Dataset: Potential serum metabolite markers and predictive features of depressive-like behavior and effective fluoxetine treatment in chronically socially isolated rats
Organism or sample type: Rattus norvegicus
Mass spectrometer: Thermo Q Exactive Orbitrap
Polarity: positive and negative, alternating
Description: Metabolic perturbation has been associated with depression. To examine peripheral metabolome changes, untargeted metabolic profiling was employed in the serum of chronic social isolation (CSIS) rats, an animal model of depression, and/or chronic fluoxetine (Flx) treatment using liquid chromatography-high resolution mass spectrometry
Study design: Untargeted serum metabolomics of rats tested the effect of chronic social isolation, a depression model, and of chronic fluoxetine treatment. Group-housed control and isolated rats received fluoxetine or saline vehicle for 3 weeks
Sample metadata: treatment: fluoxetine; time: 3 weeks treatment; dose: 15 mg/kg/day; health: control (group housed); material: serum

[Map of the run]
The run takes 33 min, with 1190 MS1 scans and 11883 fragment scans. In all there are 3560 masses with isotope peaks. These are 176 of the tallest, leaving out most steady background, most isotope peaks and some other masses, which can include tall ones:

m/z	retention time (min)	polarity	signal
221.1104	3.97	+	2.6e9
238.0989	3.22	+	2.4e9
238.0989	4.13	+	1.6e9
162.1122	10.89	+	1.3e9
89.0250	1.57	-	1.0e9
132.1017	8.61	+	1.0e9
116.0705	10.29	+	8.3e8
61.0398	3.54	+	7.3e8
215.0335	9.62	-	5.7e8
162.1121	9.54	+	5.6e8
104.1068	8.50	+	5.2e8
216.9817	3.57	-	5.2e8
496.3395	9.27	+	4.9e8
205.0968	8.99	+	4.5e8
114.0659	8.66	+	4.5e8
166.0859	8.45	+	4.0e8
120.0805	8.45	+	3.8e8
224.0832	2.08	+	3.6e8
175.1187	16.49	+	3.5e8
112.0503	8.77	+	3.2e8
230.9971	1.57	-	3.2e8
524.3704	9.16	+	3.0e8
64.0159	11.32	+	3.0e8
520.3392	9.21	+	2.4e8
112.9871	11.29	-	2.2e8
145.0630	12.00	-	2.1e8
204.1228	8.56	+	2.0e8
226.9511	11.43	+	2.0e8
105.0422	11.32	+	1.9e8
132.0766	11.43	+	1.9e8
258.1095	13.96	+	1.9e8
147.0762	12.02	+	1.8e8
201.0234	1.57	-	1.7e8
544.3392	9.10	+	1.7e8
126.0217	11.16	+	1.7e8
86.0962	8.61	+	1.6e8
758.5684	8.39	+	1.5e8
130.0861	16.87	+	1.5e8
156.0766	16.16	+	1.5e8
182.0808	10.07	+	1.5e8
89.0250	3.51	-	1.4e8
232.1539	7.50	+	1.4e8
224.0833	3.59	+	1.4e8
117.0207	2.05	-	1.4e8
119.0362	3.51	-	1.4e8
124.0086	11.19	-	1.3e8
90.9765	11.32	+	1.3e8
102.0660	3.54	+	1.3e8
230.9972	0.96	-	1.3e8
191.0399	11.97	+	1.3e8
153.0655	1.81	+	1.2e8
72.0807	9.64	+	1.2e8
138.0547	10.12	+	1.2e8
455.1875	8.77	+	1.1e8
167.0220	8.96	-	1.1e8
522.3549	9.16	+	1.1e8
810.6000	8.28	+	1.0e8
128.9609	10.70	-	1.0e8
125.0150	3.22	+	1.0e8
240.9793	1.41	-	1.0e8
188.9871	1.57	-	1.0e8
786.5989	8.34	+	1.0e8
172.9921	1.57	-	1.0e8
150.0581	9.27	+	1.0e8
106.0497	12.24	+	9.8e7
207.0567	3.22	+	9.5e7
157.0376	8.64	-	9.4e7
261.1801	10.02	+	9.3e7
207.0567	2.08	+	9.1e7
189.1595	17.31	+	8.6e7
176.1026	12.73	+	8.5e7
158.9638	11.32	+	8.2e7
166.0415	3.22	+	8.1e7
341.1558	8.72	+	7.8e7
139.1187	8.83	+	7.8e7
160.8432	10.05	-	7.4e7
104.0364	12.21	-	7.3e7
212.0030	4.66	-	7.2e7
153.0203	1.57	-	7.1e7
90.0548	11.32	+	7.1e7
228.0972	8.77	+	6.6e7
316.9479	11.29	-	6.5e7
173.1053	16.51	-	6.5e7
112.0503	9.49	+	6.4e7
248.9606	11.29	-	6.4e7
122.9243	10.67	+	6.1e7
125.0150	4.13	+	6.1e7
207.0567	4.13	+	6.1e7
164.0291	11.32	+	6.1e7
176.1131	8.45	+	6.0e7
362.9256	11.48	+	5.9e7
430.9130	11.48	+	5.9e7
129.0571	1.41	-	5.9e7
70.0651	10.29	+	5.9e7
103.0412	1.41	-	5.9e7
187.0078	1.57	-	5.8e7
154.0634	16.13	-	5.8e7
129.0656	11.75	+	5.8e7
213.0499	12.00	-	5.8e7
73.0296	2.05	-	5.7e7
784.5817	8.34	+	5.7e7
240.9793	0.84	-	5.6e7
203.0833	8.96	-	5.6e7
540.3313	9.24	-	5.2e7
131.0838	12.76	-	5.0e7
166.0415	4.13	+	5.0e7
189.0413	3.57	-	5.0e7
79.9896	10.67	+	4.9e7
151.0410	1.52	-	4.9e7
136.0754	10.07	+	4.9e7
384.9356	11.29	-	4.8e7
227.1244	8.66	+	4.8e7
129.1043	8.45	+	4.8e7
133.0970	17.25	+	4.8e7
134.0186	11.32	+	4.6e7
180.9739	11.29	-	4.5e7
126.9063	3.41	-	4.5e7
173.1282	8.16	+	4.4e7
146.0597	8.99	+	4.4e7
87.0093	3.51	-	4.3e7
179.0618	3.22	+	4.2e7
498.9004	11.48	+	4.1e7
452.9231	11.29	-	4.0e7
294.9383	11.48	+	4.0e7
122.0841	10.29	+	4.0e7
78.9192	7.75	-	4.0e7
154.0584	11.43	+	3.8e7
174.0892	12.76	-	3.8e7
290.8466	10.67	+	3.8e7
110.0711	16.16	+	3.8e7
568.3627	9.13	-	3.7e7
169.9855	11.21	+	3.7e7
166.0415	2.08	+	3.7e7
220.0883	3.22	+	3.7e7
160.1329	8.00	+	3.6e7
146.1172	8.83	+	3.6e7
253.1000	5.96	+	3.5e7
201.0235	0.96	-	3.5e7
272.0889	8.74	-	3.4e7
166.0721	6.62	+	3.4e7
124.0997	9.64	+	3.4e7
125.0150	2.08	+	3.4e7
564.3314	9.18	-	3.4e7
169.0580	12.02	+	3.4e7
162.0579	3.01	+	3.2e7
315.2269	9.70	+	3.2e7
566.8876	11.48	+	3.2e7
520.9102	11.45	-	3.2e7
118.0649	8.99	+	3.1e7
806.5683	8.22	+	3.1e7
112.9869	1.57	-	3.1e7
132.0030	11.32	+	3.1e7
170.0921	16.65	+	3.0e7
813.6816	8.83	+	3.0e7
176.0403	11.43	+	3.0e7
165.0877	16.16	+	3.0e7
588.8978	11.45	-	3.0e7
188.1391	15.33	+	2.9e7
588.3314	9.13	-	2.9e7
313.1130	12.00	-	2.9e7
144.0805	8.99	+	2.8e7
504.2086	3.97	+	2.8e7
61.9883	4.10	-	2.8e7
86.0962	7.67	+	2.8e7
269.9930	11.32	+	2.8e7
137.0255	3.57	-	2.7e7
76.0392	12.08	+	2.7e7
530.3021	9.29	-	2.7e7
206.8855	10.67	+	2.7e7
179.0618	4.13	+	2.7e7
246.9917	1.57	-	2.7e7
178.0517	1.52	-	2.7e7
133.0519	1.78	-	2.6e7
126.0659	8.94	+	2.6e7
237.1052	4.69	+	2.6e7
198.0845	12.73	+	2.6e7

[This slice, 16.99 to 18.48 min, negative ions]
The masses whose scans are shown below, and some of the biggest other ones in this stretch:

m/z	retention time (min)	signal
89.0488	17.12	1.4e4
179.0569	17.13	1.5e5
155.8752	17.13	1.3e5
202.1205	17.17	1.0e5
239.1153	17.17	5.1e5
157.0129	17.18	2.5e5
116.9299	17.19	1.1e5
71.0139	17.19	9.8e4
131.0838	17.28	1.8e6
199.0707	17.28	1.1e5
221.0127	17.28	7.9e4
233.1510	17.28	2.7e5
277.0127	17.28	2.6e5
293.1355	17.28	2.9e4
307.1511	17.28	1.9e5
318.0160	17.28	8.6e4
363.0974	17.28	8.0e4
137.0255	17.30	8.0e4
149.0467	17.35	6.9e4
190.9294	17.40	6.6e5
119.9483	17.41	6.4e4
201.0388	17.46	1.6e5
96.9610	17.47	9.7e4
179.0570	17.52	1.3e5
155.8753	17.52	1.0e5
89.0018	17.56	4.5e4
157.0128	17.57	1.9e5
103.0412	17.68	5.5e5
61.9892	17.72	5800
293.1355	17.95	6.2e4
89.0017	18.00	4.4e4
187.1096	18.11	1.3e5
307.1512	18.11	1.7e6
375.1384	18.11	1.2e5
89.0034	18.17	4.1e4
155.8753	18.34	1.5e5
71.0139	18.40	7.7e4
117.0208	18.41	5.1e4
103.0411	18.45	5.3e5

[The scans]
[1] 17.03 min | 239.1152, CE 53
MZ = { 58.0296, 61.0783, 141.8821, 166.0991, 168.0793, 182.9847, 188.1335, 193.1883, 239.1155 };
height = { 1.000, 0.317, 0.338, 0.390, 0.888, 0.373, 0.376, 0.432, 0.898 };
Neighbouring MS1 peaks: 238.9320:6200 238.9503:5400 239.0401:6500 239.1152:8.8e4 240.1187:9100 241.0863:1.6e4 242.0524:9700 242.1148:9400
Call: Tentatively Anserine, Cn1cncc1CC(NC(=O)CCN)C(=O)O (C10H16N4O3, [M-H]-).
Chance of each structure for C10H16N4O3 [M-H]-: 64% Anserine, Cn1cncc1CC(NC(=O)CCN)C(=O)O | 9% Balenine, Cn1cnc(CC(NC(=O)CCN)C(=O)O)c1 | 27% something else
Assigned peaks: 239.1155 = precursor | 168.0793 = C7H10N3O2- loss of C3H5NO | 166.0991 = C8H12N3O- loss of C2H3NO2 | 61.0783 = C2H9N2- loss of C8H6N2O3 | 58.0296 = C2H4NO- loss of C8H11N3O2

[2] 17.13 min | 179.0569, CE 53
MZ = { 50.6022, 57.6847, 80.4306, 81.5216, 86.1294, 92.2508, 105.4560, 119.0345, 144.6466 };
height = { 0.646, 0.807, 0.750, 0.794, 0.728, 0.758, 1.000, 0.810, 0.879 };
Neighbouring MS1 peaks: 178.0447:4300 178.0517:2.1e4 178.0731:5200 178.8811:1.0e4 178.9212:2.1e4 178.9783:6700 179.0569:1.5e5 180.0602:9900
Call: Best ion formula, uncertain: C7H7N4O2-. This scan alone may not settle the call. Much of the strong signal is not assigned to this ion.

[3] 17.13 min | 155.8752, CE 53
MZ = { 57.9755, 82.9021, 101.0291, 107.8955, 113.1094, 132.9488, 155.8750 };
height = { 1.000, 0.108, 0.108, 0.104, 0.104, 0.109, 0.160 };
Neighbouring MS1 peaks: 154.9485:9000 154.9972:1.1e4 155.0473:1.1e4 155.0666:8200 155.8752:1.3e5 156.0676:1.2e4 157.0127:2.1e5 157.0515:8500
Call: Likely inorganic or metal-containing ion.

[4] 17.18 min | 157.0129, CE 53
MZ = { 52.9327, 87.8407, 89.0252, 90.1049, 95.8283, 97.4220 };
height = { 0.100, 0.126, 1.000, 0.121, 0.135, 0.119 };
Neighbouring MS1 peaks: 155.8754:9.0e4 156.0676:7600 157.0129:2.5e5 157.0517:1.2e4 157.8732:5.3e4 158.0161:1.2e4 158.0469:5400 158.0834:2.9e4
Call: Best ion formula, uncertain: C5H2N4NaO-. This ion alone may not settle the call. Much of the strong signal is not assigned to this ion.

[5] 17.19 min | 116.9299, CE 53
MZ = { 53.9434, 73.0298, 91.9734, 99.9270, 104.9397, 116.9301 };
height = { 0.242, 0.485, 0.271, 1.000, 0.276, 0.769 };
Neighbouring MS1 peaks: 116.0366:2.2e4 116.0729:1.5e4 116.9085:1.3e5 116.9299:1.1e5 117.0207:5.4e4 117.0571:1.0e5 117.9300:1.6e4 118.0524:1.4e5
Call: Likely inorganic or metal-containing ion. The spectrum may be mixed.

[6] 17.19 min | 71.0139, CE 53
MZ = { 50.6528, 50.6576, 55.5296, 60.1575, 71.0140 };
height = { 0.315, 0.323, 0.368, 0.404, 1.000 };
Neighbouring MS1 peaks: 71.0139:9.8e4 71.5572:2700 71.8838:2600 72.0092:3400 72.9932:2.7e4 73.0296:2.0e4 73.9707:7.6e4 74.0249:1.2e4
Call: Best ion formula, uncertain: C3H3O2-. This ion alone may not settle the call. Much of the strong signal is not assigned to this ion.

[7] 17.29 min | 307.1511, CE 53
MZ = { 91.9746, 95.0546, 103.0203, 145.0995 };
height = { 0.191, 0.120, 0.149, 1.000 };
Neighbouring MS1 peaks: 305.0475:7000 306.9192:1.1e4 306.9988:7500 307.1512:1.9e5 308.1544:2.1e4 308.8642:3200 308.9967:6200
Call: Best ion formula, uncertain: C12H23N2O7-. This scan alone may not settle the call.
Chance of each structure for C12H24N2O7 [M-H]-: 38% fructosyl-lysine, NC(CCCCNCC(=O)C(O)C(O)C(O)CO)C(=O)O | 18% NCCCCC(NC1OC(CO)C(O)C(O)C1O)C(=O)O | 4% NC(CCCCNC(C=O)C(O)C(O)C(O)CO)C(=O)O | 40% something else
Assigned peaks: 145.0995 = C6H13N2O2- loss of C6H10O5

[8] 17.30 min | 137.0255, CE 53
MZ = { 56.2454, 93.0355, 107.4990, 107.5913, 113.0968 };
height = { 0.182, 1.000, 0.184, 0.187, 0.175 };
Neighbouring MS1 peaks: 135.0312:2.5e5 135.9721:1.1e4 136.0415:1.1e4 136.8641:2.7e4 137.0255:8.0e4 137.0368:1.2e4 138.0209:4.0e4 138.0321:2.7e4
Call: Likely formula C7H6O3 ([M-H]-, ion C7H5O3-).
Assigned peaks: 93.0355 = C6H5O- loss of CO2

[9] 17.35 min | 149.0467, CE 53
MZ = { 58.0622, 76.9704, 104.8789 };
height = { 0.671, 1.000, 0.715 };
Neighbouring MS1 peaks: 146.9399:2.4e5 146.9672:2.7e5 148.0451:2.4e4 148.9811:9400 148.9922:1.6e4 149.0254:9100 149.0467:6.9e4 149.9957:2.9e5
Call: Best ion formula, uncertain: C6H5N4O-. This ion alone may not settle the call. Much of the strong signal is not assigned to this ion.

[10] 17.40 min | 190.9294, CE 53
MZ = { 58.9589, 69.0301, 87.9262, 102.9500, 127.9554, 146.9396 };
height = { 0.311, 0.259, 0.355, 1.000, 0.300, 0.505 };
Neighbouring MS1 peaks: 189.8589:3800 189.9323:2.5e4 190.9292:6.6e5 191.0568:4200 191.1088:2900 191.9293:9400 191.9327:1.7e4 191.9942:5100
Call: Likely inorganic or metal-containing ion.

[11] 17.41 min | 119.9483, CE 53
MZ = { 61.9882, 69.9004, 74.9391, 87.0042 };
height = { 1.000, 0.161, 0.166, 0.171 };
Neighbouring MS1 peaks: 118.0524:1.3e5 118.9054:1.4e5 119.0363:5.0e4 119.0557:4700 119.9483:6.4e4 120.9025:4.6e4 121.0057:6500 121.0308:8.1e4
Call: Likely inorganic or metal-containing ion.

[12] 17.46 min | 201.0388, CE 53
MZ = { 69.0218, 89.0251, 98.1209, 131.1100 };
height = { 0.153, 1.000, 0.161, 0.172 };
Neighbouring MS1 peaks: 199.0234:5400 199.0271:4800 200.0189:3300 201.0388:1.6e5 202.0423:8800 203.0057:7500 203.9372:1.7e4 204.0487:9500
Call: Best ion formula, uncertain: C7H6N4NaO2-. This ion alone may not settle the call.

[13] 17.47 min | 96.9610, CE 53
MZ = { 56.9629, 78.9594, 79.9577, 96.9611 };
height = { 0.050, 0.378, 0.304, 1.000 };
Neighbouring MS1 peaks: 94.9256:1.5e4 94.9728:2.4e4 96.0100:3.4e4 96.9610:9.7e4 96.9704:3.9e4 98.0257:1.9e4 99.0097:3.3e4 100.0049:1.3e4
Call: Likely inorganic or metal-containing ion. This scan alone may not settle the call.

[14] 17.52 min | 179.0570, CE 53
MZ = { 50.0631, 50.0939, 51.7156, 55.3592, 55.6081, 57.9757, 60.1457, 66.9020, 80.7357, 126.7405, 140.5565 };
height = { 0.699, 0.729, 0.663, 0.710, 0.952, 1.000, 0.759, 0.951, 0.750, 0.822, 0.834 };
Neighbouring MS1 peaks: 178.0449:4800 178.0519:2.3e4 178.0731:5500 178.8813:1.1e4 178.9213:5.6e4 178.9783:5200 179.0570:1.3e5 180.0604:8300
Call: Best ion formula, uncertain: C7H7N4O2-. This scan alone may not settle the call. Much of the strong signal is not assigned to this ion.

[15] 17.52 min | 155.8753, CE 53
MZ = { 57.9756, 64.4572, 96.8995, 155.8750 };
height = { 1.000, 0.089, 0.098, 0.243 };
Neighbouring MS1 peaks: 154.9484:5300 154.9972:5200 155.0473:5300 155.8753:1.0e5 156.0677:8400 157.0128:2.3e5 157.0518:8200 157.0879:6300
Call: Likely inorganic or metal-containing ion. This scan alone may not settle the call.

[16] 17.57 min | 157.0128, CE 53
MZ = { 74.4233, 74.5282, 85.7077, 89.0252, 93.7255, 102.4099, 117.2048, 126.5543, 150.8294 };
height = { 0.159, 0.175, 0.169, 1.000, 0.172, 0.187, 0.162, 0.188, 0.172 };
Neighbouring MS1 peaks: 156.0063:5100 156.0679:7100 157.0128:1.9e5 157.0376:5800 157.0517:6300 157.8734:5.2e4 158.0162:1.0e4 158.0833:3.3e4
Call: Best ion formula, uncertain: C5H2N4NaO-. This ion alone may not settle the call. Much of the strong signal is not assigned to this ion.

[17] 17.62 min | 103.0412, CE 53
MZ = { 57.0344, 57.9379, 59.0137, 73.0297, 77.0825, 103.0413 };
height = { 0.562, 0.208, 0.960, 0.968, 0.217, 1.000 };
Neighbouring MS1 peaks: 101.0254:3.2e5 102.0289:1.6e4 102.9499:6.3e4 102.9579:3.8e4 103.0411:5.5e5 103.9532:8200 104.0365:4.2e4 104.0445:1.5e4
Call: No formula scored well. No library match.

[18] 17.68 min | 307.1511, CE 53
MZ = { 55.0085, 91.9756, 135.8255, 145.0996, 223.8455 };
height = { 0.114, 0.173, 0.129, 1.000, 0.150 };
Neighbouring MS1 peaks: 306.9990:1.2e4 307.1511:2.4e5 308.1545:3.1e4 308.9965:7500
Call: Likely formula C12H24N2O7 ([M-H]-, ion C12H23N2O7-). This scan alone may not settle the call.
Chance of each structure for C12H24N2O7 [M-H]-: 44% fructosyl-lysine, NC(CCCCNCC(=O)C(O)C(O)C(O)CO)C(=O)O | 7% NCCCCC(NC1OC(CO)C(O)C(O)C1O)C(=O)O | 7% NCCCCC(NCC1(O)OCC(O)C(O)C1O)C(=O)O | 4% e-Fructoselysine, NC(CCCCNCC1(O)OC(CO)C(O)C1O)C(=O)O | 38% something else
Assigned peaks: 145.0996 = C6H13N2O2- loss of C6H10O5

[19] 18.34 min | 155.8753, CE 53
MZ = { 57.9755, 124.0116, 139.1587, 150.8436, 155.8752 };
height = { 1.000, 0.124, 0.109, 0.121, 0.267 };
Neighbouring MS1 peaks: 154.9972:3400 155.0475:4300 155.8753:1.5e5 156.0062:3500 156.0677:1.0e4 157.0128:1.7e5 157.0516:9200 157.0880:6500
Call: Likely inorganic or metal-containing ion.

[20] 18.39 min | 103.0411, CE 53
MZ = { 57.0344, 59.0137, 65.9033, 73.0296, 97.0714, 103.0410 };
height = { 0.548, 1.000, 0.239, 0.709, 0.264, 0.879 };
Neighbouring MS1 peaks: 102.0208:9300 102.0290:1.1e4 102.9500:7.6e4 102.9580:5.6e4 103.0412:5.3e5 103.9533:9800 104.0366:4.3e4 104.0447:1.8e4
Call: No formula scored well. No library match.

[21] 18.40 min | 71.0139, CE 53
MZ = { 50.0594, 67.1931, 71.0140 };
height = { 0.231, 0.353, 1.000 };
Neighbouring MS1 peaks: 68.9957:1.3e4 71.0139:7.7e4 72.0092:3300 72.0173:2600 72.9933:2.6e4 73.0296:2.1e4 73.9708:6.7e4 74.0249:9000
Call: Best ion formula, uncertain: C3H3O2-. This ion alone may not settle the call.

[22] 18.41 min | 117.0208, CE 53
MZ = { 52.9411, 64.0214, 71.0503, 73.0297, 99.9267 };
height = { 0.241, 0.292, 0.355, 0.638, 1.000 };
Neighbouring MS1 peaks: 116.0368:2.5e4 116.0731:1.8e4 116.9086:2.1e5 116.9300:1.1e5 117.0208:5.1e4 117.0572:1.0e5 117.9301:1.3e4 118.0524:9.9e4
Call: No formula scored well. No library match. The spectrum may be mixed.

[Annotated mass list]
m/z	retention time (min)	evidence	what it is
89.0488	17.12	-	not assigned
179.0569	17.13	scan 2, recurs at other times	tentatively C7H7N4O2- (the spectrum may be mixed) (perhaps background, or a peak's tail)
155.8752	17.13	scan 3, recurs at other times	probably an inorganic or metal-containing ion (perhaps background, or a peak's tail)
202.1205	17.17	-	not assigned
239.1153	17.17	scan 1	tentatively Anserine, C10H16N4O3 [M-H]-
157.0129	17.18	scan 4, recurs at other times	tentatively C5H2N4NaO- (the spectrum may be mixed) (perhaps background, or a peak's tail)
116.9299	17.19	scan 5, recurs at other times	probably an inorganic or metal-containing ion (perhaps background, or a peak's tail)
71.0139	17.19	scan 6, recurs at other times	tentatively C3H3O2- (the spectrum may be mixed) (perhaps background, or a peak's tail)
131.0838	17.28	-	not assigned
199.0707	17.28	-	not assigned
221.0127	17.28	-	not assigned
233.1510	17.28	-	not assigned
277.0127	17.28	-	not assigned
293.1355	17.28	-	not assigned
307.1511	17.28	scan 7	tentatively C12H23N2O7-
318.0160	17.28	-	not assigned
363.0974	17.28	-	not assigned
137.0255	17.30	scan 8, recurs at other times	probably C7H6O3 [M-H]- (perhaps background, or a peak's tail)
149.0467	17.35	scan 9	tentatively C6H5N4O- (the spectrum may be mixed)
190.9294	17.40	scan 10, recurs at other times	probably an inorganic or metal-containing ion (perhaps background, or a peak's tail)
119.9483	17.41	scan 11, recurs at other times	probably an inorganic or metal-containing ion (perhaps background, or a peak's tail)
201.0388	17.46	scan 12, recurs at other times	tentatively C7H6N4NaO2- (perhaps background, or a peak's tail)
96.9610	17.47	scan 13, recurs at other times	probably an inorganic or metal-containing ion (perhaps background, or a peak's tail)
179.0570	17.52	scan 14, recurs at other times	tentatively C7H7N4O2- (the spectrum may be mixed) (perhaps background, or a peak's tail)
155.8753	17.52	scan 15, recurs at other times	probably an inorganic or metal-containing ion (perhaps background, or a peak's tail)
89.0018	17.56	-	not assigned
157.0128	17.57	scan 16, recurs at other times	tentatively C5H2N4NaO- (the spectrum may be mixed) (perhaps background, or a peak's tail)
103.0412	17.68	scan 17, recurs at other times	not assigned (perhaps background, or a peak's tail)
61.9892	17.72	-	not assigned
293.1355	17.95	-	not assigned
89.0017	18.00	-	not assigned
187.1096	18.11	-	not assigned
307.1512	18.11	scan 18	probably C12H24N2O7 [M-H]-
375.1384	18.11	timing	probably [M-H+HCOONa]- of the molecule that gives 307.1512 (C12H24N2O7)
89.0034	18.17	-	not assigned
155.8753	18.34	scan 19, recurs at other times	probably an inorganic or metal-containing ion (perhaps background, or a peak's tail)
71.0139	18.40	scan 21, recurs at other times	tentatively C3H3O2- (perhaps background, or a peak's tail)
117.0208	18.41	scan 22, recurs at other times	not assigned (perhaps background, or a peak's tail)
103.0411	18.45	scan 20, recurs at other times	not assigned (perhaps background, or a peak's tail)

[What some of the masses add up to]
- At 18.11 min, 2 masses probably come from one molecule, C12H24N2O7: 307.1512 [M-H]- and 375.1384 [M-H+HCOONa]-.